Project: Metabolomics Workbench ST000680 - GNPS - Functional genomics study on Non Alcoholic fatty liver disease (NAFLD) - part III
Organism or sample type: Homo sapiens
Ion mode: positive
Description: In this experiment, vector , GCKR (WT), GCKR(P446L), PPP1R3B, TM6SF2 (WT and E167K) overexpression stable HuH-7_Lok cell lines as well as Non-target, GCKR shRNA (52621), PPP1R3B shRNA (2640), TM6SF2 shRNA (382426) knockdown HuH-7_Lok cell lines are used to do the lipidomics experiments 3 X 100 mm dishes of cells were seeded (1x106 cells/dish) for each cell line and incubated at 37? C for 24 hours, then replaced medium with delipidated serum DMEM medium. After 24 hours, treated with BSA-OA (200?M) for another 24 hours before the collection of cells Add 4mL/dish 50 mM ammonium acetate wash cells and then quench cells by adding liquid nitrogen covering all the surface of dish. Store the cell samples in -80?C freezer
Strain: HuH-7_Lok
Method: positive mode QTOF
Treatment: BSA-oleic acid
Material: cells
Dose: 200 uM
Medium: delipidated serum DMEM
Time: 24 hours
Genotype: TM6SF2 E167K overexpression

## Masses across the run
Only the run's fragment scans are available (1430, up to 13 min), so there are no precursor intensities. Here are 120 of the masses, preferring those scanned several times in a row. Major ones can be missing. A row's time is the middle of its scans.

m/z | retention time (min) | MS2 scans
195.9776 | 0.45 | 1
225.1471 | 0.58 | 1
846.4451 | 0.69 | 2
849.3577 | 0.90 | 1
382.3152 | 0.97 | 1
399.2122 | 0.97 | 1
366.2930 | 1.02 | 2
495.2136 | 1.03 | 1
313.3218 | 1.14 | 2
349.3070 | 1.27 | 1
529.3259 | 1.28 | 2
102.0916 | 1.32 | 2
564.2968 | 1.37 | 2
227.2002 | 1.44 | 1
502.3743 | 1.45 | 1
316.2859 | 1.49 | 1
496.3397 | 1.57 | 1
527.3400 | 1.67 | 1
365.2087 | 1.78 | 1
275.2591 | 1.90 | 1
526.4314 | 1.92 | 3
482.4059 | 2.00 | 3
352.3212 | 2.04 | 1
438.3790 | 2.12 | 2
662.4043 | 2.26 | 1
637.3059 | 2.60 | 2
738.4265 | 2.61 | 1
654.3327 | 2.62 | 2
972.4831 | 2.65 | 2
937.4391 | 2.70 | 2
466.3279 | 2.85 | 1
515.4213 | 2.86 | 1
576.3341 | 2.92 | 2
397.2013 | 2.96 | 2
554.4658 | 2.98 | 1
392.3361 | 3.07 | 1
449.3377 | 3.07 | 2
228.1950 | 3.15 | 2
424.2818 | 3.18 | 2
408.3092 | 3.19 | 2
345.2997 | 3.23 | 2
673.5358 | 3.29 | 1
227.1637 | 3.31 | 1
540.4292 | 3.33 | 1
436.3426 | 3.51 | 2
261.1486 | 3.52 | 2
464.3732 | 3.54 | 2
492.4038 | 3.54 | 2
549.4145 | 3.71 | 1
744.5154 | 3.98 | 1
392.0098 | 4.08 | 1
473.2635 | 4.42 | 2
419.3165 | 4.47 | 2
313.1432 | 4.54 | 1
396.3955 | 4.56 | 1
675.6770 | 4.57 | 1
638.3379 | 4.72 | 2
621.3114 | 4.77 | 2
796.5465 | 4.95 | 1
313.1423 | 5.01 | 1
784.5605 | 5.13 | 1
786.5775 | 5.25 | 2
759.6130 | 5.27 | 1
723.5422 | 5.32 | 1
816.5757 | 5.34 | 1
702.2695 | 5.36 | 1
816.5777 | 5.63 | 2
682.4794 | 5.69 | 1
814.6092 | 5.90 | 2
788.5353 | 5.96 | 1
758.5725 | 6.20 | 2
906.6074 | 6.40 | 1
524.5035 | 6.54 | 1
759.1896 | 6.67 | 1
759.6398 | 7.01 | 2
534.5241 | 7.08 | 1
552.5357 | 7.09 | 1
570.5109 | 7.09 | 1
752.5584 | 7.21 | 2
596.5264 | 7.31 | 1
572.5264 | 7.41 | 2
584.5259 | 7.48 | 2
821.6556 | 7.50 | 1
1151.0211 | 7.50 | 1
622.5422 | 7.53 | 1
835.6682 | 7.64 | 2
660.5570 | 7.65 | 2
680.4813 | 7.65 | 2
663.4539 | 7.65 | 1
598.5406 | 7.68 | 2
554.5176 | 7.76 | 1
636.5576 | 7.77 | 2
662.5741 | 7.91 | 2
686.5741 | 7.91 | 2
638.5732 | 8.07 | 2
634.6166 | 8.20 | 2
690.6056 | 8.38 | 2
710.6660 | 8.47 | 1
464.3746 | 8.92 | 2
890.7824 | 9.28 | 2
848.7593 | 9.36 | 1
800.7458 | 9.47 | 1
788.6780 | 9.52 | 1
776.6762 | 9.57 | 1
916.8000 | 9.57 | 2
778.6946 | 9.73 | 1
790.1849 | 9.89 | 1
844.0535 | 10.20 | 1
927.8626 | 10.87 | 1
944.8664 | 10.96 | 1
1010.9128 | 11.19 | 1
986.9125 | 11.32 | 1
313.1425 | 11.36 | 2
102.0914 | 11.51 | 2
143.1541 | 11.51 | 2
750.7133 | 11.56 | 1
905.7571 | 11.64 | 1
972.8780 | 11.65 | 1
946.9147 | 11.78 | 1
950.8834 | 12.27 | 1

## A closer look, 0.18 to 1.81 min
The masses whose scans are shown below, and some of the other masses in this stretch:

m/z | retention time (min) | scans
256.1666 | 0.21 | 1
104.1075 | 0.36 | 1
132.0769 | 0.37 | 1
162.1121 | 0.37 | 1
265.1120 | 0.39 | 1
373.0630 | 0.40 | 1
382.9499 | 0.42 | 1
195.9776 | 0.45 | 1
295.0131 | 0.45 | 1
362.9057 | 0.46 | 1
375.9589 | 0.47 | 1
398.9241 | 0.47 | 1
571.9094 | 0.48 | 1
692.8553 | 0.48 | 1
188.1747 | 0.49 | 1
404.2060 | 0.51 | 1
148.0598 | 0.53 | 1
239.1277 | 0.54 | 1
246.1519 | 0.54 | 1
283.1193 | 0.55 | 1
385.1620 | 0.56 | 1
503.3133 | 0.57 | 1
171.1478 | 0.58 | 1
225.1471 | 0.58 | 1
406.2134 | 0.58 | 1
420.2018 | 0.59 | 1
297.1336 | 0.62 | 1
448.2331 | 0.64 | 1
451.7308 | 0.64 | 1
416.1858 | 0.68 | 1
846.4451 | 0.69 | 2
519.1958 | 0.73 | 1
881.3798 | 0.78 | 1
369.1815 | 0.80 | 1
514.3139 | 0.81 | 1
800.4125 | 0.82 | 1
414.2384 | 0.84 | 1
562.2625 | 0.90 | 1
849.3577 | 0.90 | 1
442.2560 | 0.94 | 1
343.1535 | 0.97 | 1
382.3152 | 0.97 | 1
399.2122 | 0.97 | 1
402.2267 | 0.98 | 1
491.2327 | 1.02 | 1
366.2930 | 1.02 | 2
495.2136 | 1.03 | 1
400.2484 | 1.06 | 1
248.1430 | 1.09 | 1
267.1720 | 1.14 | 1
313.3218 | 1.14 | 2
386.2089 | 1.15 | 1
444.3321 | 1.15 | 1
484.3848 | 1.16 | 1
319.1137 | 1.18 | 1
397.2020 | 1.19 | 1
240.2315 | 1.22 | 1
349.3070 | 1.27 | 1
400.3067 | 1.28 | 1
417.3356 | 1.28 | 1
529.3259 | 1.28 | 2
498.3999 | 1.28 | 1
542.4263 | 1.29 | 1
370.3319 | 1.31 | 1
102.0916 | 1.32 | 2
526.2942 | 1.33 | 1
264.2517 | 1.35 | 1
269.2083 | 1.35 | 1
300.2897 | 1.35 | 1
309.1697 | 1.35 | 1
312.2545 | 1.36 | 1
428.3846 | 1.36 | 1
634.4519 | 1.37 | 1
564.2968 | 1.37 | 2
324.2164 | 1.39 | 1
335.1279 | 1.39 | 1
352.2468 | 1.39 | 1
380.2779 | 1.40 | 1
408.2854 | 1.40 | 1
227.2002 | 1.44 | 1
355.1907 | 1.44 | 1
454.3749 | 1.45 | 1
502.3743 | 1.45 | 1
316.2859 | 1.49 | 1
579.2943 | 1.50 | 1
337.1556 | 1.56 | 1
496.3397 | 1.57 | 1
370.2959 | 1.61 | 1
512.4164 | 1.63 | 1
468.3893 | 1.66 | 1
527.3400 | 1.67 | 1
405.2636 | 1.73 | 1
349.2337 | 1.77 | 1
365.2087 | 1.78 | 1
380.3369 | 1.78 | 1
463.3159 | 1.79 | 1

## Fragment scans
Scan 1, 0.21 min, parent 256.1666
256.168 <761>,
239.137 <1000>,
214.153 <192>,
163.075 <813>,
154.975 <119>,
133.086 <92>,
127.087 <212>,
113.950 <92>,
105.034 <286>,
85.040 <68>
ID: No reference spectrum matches. No confident formula. By mass alone: 127.087 C6H11N2O+, 85.040 C3H5N2O+.

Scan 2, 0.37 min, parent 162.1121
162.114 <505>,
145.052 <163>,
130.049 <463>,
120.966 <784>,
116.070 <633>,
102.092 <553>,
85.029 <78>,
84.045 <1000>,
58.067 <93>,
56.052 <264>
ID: The ion is C7H16NO3+.
Fragment ions:
  m/z 84.045 C4H6NO+
  m/z 85.029 C4H5O2+
  m/z 102.092 C5H12NO+ (loss of C2H4O2)
  m/z 116.070 C5H10NO2+ (loss of C2H6O)
  m/z 162.114 precursor

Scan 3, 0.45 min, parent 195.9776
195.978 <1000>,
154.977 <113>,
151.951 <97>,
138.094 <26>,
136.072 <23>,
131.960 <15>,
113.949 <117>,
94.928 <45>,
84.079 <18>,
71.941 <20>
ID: Reads as inorganic or metal-containing ion.

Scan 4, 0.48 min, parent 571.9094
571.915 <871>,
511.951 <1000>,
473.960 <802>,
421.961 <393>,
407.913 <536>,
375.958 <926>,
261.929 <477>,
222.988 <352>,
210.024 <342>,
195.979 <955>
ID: Reads as inorganic or metal-containing ion.

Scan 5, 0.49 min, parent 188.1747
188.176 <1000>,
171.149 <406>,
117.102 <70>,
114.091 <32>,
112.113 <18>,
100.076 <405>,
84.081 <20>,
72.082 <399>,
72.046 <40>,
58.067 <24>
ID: C9H22N3O+; most likely C9H21N3O as [M+H]+. No structure assigned. Class: Carboximidic acids and derivatives.
Fragment ions:
  m/z 84.081 C5H10N+
  m/z 100.076 C5H10NO+ (loss of C4H12N2)
  m/z 112.113 C7H14N+ (loss of C2H8N2O)
  m/z 114.091 C6H12NO+ (loss of C3H10N2)
  m/z 117.102 C5H13N2O+ (loss of C4H9N)
  m/z 171.149 C9H19N2O+ (loss of NH3)
  m/z 188.176 precursor

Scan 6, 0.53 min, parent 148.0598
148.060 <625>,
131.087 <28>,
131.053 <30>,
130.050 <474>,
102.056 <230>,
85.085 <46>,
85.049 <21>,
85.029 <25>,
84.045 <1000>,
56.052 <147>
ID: [M+H]+ of glutamic acid (C5H9NO4); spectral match. NC(CCC(=O)O)C(=O)O. Belongs to Organic acids and derivatives / Carboxylic acids and derivatives.
Fragment ions:
  m/z 84.045 C4H6NO+ (loss of CH2O2 + H2O)
  m/z 85.029 C4H5O2+ (loss of CH5NO2)
  m/z 130.050 C5H8NO3+ (loss of H2O)
  m/z 148.060 precursor

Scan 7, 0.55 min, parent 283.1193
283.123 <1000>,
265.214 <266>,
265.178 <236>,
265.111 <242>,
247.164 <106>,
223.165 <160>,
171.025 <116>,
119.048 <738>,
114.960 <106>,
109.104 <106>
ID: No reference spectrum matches. No confident formula.

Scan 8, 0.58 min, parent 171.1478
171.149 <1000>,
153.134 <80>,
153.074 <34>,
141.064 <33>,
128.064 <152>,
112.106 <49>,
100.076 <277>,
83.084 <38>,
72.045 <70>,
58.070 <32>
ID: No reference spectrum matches. No confident formula. By mass alone: 100.076 C5H10NO+.

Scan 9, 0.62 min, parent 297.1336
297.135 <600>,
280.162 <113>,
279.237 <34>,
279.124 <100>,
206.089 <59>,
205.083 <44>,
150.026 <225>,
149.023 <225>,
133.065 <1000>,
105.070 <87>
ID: C15H21O6+; most likely C15H20O6 as [M+H]+. No structure assigned. Class: Benzene and substituted derivatives.
Fragment ions:
  m/z 105.070 C8H9+
  m/z 133.065 C9H9O+
  m/z 149.023 C8H5O3+
  m/z 279.124 C15H19O5+ (loss of H2O)
  m/z 297.135 precursor

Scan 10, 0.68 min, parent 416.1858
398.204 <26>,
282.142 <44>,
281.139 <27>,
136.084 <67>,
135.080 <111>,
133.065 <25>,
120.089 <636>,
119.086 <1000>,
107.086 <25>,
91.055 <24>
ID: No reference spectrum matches. Ranked ion formulas (unconfirmed): C18H30N3O6S+ 0.11. By mass alone: 119.086 C9H11+.

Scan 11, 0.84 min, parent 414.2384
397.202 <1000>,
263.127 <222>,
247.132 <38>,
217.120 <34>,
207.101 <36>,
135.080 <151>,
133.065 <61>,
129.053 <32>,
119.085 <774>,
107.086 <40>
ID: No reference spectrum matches. Ranked ion formulas (unconfirmed): C23H32N3O4+ 0.11. By mass alone: 119.085 C9H11+.

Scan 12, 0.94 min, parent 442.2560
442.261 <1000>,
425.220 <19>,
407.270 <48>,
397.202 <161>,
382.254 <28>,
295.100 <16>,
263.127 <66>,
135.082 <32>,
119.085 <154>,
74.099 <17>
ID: Ion formula probably C26H36NO5+.
Fragment ions:
  m/z 119.085 C9H11+
  m/z 263.127 C15H19O4+
  m/z 397.202 C24H29O5+ (loss of C2H7N)
  m/z 442.261 precursor

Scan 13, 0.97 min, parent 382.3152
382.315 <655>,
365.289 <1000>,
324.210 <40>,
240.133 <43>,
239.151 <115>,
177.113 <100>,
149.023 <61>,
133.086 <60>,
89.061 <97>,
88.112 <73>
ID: C19H44NO6+; most likely C19H40O6 as [M+NH4]+. No structure assigned. Class: Organooxygen compounds.
Fragment ions:
  m/z 133.086 C6H13O3+
  m/z 177.113 C8H17O4+
  m/z 365.289 C19H41O6+ (loss of NH3)
  m/z 382.315 precursor
Candidates for C19H40O6 [M+NH4]+, with the chance of each:
  10% CC(C)CCCCCCOCCOCCOCCOCCOCCO
  6% 3,6,9,12,15-Pentaoxatetracosan-1-ol, CCCCCCCCCOCCOCCOCCOCCOCCO
  6% CCC(C)CCCCCOCCOCCOCCOCCOCCO
  78% none of these

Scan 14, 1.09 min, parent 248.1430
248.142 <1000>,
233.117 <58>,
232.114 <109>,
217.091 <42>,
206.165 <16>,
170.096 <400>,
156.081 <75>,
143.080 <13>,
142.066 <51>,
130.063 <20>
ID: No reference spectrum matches. Ranked ion formulas (unconfirmed): C18H18N+ 0.80. Top candidate: [M+H]+ of C18H17N. Assuming C18H18N+: fragment formulas: 170.096 C12H12N+, 156.081 C11H10N+, 142.066 C10H8N+. Losses from the precursor: C6H6 to 170.096.

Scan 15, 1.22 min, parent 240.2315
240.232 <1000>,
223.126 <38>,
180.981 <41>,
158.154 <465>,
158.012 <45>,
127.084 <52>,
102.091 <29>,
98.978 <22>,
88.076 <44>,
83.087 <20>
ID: C15H30NO+; most likely C15H29NO as [M+H]+. No structure assigned.
Fragment ions:
  m/z 88.076 C4H10NO+
  m/z 102.091 C5H12NO+
  m/z 158.154 C9H20NO+ (loss of C6H10)
  m/z 240.232 precursor
Candidates for C15H29NO [M+H]+, with the chance of each:
  20% N-cyclohexylnonanamide, CCCCCCCCC(=O)NC1CCCCC1 (in silico)
  80% none of these

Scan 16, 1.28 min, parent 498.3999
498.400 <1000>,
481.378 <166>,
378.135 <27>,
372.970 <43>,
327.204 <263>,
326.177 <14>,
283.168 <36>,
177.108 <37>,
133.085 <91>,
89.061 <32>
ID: Ion formula probably C25H56NO8+. This scan alone may not settle the call.

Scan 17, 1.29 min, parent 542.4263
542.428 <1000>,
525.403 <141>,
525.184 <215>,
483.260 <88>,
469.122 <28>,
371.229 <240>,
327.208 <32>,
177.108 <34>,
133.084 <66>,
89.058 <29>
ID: The ion is C27H60NO9+. This scan alone may not settle the call.

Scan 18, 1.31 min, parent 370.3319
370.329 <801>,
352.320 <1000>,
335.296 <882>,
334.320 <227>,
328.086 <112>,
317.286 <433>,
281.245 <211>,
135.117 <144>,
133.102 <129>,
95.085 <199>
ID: Ion formula probably C22H44NO3+. This scan alone may not settle the call.
Fragment ions:
  m/z 95.085 C7H11+
  m/z 133.102 C10H13+
  m/z 135.117 C10H15+
  m/z 335.296 C22H39O2+ (loss of H2O + NH3)
  m/z 352.320 C22H42NO2+ (loss of H2O)
  m/z 370.329 precursor

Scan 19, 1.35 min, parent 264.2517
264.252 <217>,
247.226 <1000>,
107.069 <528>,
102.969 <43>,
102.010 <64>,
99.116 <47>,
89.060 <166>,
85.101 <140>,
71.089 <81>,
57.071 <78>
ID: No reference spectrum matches. No confident formula. Losses from the precursor: NH3 to 247.226.

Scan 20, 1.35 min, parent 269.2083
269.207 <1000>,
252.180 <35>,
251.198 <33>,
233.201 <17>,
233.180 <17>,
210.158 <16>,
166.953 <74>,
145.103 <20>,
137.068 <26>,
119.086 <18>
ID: Ion formula probably C14H30NaO3+. Another ion of the same compound would help confirm this.

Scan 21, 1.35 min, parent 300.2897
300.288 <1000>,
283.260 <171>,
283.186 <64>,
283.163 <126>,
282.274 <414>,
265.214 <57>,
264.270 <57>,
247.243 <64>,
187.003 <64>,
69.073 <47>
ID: The ion is C18H38NO2+.

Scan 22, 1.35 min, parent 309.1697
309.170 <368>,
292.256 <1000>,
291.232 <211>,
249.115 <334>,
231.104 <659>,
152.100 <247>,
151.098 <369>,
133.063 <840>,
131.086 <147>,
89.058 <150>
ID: Ion formula probably C17H25O5+. This spectrum alone may not be enough to confirm it. Much of the strong signal is not assigned to this ion.

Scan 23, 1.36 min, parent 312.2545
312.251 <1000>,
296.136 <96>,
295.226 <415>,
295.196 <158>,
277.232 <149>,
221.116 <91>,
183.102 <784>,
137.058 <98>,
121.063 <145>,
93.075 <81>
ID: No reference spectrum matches. Ranked ion formulas (unconfirmed): C18H34NO3+ 0.86. Top candidate: [M+H]+ of C18H33NO3. Assuming C18H34NO3+: fragment formulas: 295.226 C18H31O3+, 183.102 C10H15O3+.

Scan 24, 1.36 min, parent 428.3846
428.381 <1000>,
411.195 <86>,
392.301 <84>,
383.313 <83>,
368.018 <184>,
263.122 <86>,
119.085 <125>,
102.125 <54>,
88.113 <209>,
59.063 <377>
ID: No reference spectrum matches. No confident formula. By mass alone: 119.085 C9H11+, 88.113 C5H14N+.

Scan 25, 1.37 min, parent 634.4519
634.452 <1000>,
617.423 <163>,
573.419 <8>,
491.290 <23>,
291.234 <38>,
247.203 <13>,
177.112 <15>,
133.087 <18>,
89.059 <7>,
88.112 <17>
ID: Tentatively Nonoxynol-9, CCCCCCCCCc1ccc(OCCOCCOCCOCCOCCOCCOCCOCCOCCO)cc1 (C33H60O10, [M+NH4]+). Class: Phenol ethers.
Fragment ions:
  m/z 89.059 C4H9O2+
  m/z 133.087 C6H13O3+
  m/z 177.112 C8H17O4+
  m/z 617.423 C33H61O10+ (loss of NH3)
  m/z 634.452 precursor
Candidates for C33H60O10 [M+NH4]+, with the chance of each:
  65% Nonoxynol-9, CCCCCCCCCc1ccc(OCCOCCOCCOCCOCCOCCOCCOCCOCCO)cc1
  7% CCC(C)CCC(CC)c1ccc(OCCOCCOCCOCCOCCOCCOCCOCCOCCO)cc1
  6% CCC(C)CC(C)(CC)c1ccc(OCCOCCOCCOCCOCCOCCOCCOCCOCCO)cc1
  4% CCCCCCC(C)(C)c1ccc(OCCOCCOCCOCCOCCOCCOCCOCCOCCO)cc1
  18% none of these

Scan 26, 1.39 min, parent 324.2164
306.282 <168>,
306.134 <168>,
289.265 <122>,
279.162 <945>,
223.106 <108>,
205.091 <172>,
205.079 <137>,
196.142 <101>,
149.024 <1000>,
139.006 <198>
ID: Ion formula probably C18H30NO4+. This scan alone may not settle the call.

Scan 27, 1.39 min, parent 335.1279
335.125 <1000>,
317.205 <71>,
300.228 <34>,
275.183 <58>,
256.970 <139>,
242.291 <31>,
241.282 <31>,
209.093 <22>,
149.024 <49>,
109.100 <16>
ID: Ion formula probably C19H20NaO4+. Another ion of the same compound would help confirm this.

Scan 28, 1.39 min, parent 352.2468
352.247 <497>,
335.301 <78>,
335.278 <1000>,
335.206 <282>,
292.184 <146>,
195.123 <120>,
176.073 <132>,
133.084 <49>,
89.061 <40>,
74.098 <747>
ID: The ion is C20H34NO4+. This scan alone may not settle the call.

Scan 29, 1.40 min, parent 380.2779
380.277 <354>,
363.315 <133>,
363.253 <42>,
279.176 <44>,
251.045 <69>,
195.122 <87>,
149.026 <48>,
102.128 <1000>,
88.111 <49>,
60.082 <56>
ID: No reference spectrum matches. Ranked ion formulas (unconfirmed): C17H38N3O6+ 0.15. By mass alone: 102.128 C6H16N+.

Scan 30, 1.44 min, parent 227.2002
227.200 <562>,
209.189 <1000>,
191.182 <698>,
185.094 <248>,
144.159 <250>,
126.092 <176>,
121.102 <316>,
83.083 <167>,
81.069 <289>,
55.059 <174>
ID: C14H27O2+; most likely C14H26O2 as [M+H]+. No structure assigned.

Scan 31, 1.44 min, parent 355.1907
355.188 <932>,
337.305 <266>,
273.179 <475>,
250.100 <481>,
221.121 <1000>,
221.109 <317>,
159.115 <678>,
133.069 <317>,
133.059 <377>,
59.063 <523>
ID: Ion formula probably C22H27O4+. This scan alone may not settle the call.

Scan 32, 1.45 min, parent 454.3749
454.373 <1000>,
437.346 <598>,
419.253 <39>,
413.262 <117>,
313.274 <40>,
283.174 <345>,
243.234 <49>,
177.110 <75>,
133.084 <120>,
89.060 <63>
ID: C23H52NO7+; most likely C23H48O7 as [M+NH4]+. No structure assigned. This scan alone may not settle the call.
Fragment ions:
  m/z 89.060 C4H9O2+
  m/z 437.346 C23H49O7+ (loss of NH3)
  m/z 454.373 precursor
Candidates for C23H48O7 [M+NH4]+, with the chance of each:
  31% CCCCCCCCCCCOCCOCCOCCOCCOCCOCCO
  16% CCCCCCCCCCOCCOCCOCCOCCOCCOCCOC
  53% none of these

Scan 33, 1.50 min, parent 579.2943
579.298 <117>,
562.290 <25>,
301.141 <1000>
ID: The ion is C32H44NaO8+.
Fragment ions:
  m/z 301.141 C16H22NaO4+
  m/z 579.298 precursor

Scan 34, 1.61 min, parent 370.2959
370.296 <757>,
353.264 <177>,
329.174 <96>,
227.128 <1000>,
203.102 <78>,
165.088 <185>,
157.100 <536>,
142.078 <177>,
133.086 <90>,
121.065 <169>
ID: C21H40NO4+; most likely C21H36O4 as [M+NH4]+. No structure assigned.
Fragment ions:
  m/z 121.065 C8H9O+
  m/z 142.078 C11H10+•
  m/z 157.100 C12H13+
  m/z 227.128 C12H19O4+
  m/z 370.296 precursor
Candidates for C21H36O4 [M+NH4]+, with the chance of each:
  38% CCCCCCC(C)(C)c1ccc(OCCOCCOCCO)cc1
  62% none of these

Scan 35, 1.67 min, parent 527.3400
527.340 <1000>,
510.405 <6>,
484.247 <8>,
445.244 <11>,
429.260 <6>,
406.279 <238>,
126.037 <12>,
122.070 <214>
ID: C30H47N4O2S+; most likely C30H47N4O2S as [M]+. No structure assigned. Class: Diazines.
Fragment ions:
  m/z 122.070 C6H8N3+
  m/z 126.037 C6H8NS+
  m/z 406.279 C24H40NO2S+
  m/z 527.340 precursor
Candidates for C30H47N4O2S [M]+, with the chance of each:
  13% CCCCCC=CCC=CCCCCCCCC(=O)OCCc1sc[n+](Cc2cnc(C)nc2N)c1C (in silico)
  6% CCCCCC=CCC=CCCCCCCCC(=O)Nc1nc(C)ncc1C[n+]1csc(CCO)c1C (in silico)
  81% none of these

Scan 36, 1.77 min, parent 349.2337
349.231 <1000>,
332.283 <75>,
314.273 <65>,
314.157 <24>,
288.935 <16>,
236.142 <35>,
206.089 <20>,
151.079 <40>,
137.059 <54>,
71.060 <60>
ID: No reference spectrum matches. No confident formula. By mass alone: 71.060 C3H7N2+.

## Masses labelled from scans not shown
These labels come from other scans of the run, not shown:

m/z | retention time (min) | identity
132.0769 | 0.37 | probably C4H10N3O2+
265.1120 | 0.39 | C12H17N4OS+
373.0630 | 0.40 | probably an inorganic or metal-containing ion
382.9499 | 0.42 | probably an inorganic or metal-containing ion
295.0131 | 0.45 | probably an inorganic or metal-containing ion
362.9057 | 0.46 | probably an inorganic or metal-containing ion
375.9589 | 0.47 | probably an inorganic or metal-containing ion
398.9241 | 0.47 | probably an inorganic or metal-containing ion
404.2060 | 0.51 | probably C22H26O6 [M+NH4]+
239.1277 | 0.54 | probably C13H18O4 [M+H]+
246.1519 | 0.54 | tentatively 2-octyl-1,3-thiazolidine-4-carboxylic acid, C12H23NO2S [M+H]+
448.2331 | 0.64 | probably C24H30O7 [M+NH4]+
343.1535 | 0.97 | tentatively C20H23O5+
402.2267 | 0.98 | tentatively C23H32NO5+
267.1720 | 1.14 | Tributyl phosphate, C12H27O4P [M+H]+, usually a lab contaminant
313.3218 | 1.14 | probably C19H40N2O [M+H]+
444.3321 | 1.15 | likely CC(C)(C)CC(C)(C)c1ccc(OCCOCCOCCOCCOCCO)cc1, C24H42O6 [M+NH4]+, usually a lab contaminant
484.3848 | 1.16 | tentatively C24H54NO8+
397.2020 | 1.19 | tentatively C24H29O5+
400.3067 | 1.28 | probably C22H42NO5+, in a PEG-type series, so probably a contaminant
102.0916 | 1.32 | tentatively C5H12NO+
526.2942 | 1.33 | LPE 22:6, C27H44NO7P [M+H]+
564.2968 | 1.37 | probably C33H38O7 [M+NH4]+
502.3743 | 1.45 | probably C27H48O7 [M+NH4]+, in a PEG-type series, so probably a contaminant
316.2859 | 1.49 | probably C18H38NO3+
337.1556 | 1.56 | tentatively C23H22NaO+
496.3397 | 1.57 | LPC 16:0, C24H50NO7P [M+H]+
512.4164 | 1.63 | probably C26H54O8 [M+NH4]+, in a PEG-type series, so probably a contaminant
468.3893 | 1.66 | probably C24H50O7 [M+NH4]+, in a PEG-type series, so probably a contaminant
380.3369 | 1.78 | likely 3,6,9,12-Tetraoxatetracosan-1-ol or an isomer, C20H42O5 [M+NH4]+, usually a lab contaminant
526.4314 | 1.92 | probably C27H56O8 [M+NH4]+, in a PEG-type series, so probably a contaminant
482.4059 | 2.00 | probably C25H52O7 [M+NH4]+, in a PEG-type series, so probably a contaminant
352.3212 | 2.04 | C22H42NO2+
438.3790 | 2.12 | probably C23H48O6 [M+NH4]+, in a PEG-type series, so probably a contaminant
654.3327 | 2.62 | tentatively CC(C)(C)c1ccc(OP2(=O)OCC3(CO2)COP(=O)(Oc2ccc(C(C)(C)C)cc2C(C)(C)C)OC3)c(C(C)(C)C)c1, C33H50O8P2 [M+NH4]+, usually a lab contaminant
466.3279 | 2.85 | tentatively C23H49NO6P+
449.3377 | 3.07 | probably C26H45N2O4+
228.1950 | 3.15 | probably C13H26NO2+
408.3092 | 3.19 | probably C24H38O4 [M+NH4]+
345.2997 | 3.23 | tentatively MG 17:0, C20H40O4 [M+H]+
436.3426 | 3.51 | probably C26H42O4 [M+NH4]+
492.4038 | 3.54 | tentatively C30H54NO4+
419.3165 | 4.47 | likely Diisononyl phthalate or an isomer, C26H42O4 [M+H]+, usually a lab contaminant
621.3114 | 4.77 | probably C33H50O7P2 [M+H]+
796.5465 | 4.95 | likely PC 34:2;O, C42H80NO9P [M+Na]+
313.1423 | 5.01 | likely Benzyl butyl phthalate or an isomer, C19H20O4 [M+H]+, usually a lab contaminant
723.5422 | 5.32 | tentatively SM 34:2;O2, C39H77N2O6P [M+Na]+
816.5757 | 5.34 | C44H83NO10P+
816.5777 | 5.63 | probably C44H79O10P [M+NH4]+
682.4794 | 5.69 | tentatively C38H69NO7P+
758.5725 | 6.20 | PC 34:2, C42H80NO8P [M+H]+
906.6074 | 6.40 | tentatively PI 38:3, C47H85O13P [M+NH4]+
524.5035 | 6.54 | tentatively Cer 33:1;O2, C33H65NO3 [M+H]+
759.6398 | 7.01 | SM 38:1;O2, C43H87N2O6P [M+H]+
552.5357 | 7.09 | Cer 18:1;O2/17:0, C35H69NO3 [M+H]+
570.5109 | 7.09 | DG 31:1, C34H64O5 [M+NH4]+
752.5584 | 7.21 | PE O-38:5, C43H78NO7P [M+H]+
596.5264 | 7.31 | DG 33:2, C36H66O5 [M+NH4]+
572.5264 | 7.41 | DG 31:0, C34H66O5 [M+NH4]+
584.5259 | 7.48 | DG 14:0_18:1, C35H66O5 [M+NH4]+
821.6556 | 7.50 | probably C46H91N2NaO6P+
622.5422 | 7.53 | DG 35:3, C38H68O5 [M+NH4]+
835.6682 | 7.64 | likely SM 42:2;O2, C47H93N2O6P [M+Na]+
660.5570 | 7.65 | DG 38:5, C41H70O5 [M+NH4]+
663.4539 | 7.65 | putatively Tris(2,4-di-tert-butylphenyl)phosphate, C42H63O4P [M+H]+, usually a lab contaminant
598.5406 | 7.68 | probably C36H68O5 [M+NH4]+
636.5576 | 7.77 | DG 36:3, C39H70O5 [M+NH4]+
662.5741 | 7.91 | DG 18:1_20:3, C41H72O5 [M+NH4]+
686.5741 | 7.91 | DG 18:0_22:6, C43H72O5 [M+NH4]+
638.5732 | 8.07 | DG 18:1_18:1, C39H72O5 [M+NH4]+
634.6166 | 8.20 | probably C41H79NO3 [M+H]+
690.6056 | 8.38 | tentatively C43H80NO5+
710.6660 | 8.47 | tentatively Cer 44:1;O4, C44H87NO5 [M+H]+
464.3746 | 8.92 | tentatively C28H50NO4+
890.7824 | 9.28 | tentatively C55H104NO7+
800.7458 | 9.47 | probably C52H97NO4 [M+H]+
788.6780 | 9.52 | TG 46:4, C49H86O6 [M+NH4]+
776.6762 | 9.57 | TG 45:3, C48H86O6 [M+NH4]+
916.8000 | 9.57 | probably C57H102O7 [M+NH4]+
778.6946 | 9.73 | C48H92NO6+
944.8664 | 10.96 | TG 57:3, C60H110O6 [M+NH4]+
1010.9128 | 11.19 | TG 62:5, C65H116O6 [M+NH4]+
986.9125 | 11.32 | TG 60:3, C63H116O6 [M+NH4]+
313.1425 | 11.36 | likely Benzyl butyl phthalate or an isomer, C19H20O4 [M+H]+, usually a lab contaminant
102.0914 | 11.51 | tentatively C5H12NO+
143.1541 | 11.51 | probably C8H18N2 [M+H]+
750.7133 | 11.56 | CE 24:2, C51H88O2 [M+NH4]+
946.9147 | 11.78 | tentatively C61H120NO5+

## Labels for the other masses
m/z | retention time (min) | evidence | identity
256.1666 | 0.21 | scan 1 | not assigned
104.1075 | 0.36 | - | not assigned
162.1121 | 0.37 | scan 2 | C7H16NO3+
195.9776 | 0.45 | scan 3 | probably an inorganic or metal-containing ion
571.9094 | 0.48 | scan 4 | probably an inorganic or metal-containing ion
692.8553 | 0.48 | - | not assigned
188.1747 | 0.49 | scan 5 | probably C9H21N3O [M+H]+
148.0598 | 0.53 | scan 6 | putatively glutamic acid, C5H9NO4 [M+H]+
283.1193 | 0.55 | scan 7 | not assigned
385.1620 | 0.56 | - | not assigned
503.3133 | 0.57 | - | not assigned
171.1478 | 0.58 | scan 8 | not assigned
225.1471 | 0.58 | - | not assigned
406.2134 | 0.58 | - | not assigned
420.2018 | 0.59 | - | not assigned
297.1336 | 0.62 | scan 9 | probably C15H20O6 [M+H]+
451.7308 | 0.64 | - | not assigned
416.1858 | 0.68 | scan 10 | not assigned
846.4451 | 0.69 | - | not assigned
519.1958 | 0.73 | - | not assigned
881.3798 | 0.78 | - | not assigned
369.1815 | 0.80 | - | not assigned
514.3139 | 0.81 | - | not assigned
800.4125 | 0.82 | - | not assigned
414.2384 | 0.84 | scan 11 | not assigned
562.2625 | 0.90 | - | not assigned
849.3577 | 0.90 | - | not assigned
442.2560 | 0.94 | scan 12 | tentatively C26H36NO5+
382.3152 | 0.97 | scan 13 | probably C19H40O6 [M+NH4]+
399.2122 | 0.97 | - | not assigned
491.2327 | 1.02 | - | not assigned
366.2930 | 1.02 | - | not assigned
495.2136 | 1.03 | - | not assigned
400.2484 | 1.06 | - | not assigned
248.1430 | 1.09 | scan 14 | not assigned
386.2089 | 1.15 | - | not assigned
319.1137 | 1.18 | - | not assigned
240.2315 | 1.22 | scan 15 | probably C15H29NO [M+H]+
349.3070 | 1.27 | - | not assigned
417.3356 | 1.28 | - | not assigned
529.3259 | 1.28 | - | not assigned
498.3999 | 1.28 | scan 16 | tentatively C25H56NO8+
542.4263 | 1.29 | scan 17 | probably C27H60NO9+
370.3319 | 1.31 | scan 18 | tentatively C22H44NO3+
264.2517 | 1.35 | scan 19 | not assigned
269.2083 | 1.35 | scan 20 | tentatively C14H30NaO3+
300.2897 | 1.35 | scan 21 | probably C18H38NO2+
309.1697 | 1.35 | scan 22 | tentatively C17H25O5+ (the spectrum may be mixed)
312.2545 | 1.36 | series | likely a PEG-type polymer or detergent, one of a series with steps of C2H4O
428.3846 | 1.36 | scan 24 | not assigned
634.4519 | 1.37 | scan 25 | tentatively Nonoxynol-9, C33H60O10 [M+NH4]+, usually a lab contaminant
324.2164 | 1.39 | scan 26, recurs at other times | tentatively C18H30NO4+ (perhaps background, or a peak's tail)
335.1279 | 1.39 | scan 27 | tentatively C19H20NaO4+
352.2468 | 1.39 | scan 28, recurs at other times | probably C20H34NO4+ (perhaps background, or a peak's tail)
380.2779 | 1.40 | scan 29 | not assigned
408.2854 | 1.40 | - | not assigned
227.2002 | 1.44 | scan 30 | probably C14H26O2 [M+H]+
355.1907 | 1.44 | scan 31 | tentatively C22H27O4+
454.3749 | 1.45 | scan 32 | probably C23H48O7 [M+NH4]+
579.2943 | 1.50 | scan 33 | C32H44NaO8+
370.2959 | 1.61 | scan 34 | probably C21H36O4 [M+NH4]+, in a PEG-type series, so probably a contaminant
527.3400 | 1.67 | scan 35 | probably C30H47N4O2S [M]+
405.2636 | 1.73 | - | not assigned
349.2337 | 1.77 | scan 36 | not assigned
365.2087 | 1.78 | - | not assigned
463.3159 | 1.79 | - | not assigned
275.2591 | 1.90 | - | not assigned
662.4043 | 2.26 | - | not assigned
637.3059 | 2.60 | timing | probably [M+H]+ of the molecule that gives 654.3327 (C33H50O8P2), usually a lab contaminant
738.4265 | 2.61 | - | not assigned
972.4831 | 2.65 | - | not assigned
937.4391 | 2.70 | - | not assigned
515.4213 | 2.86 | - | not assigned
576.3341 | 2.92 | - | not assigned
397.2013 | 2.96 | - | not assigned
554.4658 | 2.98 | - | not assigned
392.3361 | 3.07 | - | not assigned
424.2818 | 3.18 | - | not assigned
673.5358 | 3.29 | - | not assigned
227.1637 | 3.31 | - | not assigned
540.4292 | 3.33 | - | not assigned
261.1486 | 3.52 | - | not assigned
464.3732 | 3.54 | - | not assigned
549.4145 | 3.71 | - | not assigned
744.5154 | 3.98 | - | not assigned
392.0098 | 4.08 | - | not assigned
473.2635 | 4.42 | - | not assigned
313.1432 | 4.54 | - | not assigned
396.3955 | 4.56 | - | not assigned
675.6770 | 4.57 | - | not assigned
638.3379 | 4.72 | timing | probably [M+NH4]+ of the molecule that gives 621.3114 (C33H50O7P2)
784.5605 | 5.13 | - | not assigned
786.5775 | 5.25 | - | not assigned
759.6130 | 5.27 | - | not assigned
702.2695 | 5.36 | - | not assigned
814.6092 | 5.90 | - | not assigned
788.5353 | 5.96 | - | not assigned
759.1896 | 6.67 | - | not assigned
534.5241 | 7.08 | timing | probably [M+H-H2O]+ of the molecule that gives 552.5357 (Cer 18:1;O2/17:0)
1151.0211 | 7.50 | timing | probably [2M+NH4]+ of the molecule that gives 584.5259 (DG 14:0_18:1)
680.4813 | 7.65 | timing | probably [M+NH4]+ of the molecule that gives 663.4539 (putatively Tris(2,4-di-tert-butylphenyl)phosphate), usually a lab contaminant
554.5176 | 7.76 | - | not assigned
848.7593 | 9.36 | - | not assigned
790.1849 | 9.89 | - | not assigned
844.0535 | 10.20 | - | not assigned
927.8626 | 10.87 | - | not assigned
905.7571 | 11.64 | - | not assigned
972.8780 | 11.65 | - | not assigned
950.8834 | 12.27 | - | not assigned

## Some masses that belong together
- At 2.62 min, 2 masses probably come from one molecule, tentatively CC(C)(C)c1ccc(OP2(=O)OCC3(CO2)COP(=O)(Oc2ccc(C(C)(C)C)cc2C(C)(C)C)OC3)c(C(C)(C)C)c1 (C33H50O8P2), usually a lab contaminant: 654.3327 [M+NH4]+ and 637.3059 [M+H]+.
- At 4.77 min, 2 masses probably come from one molecule, C33H50O7P2: 621.3114 [M+H]+ and 638.3379 [M+NH4]+.
- At 7.09 min, 2 masses probably come from one molecule, Cer 18:1;O2/17:0 (C35H69NO3): 552.5357 [M+H]+ and 534.5241 [M+H-H2O]+.
- At 7.48 min, 2 masses probably come from one molecule, DG 14:0_18:1 (C35H66O5): 584.5259 [M+NH4]+ and 1151.0211 [2M+NH4]+.
- At 7.65 min, 2 masses probably come from one molecule, putatively Tris(2,4-di-tert-butylphenyl)phosphate (C42H63O4P), usually a lab contaminant: 663.4539 [M+H]+ and 680.4813 [M+NH4]+.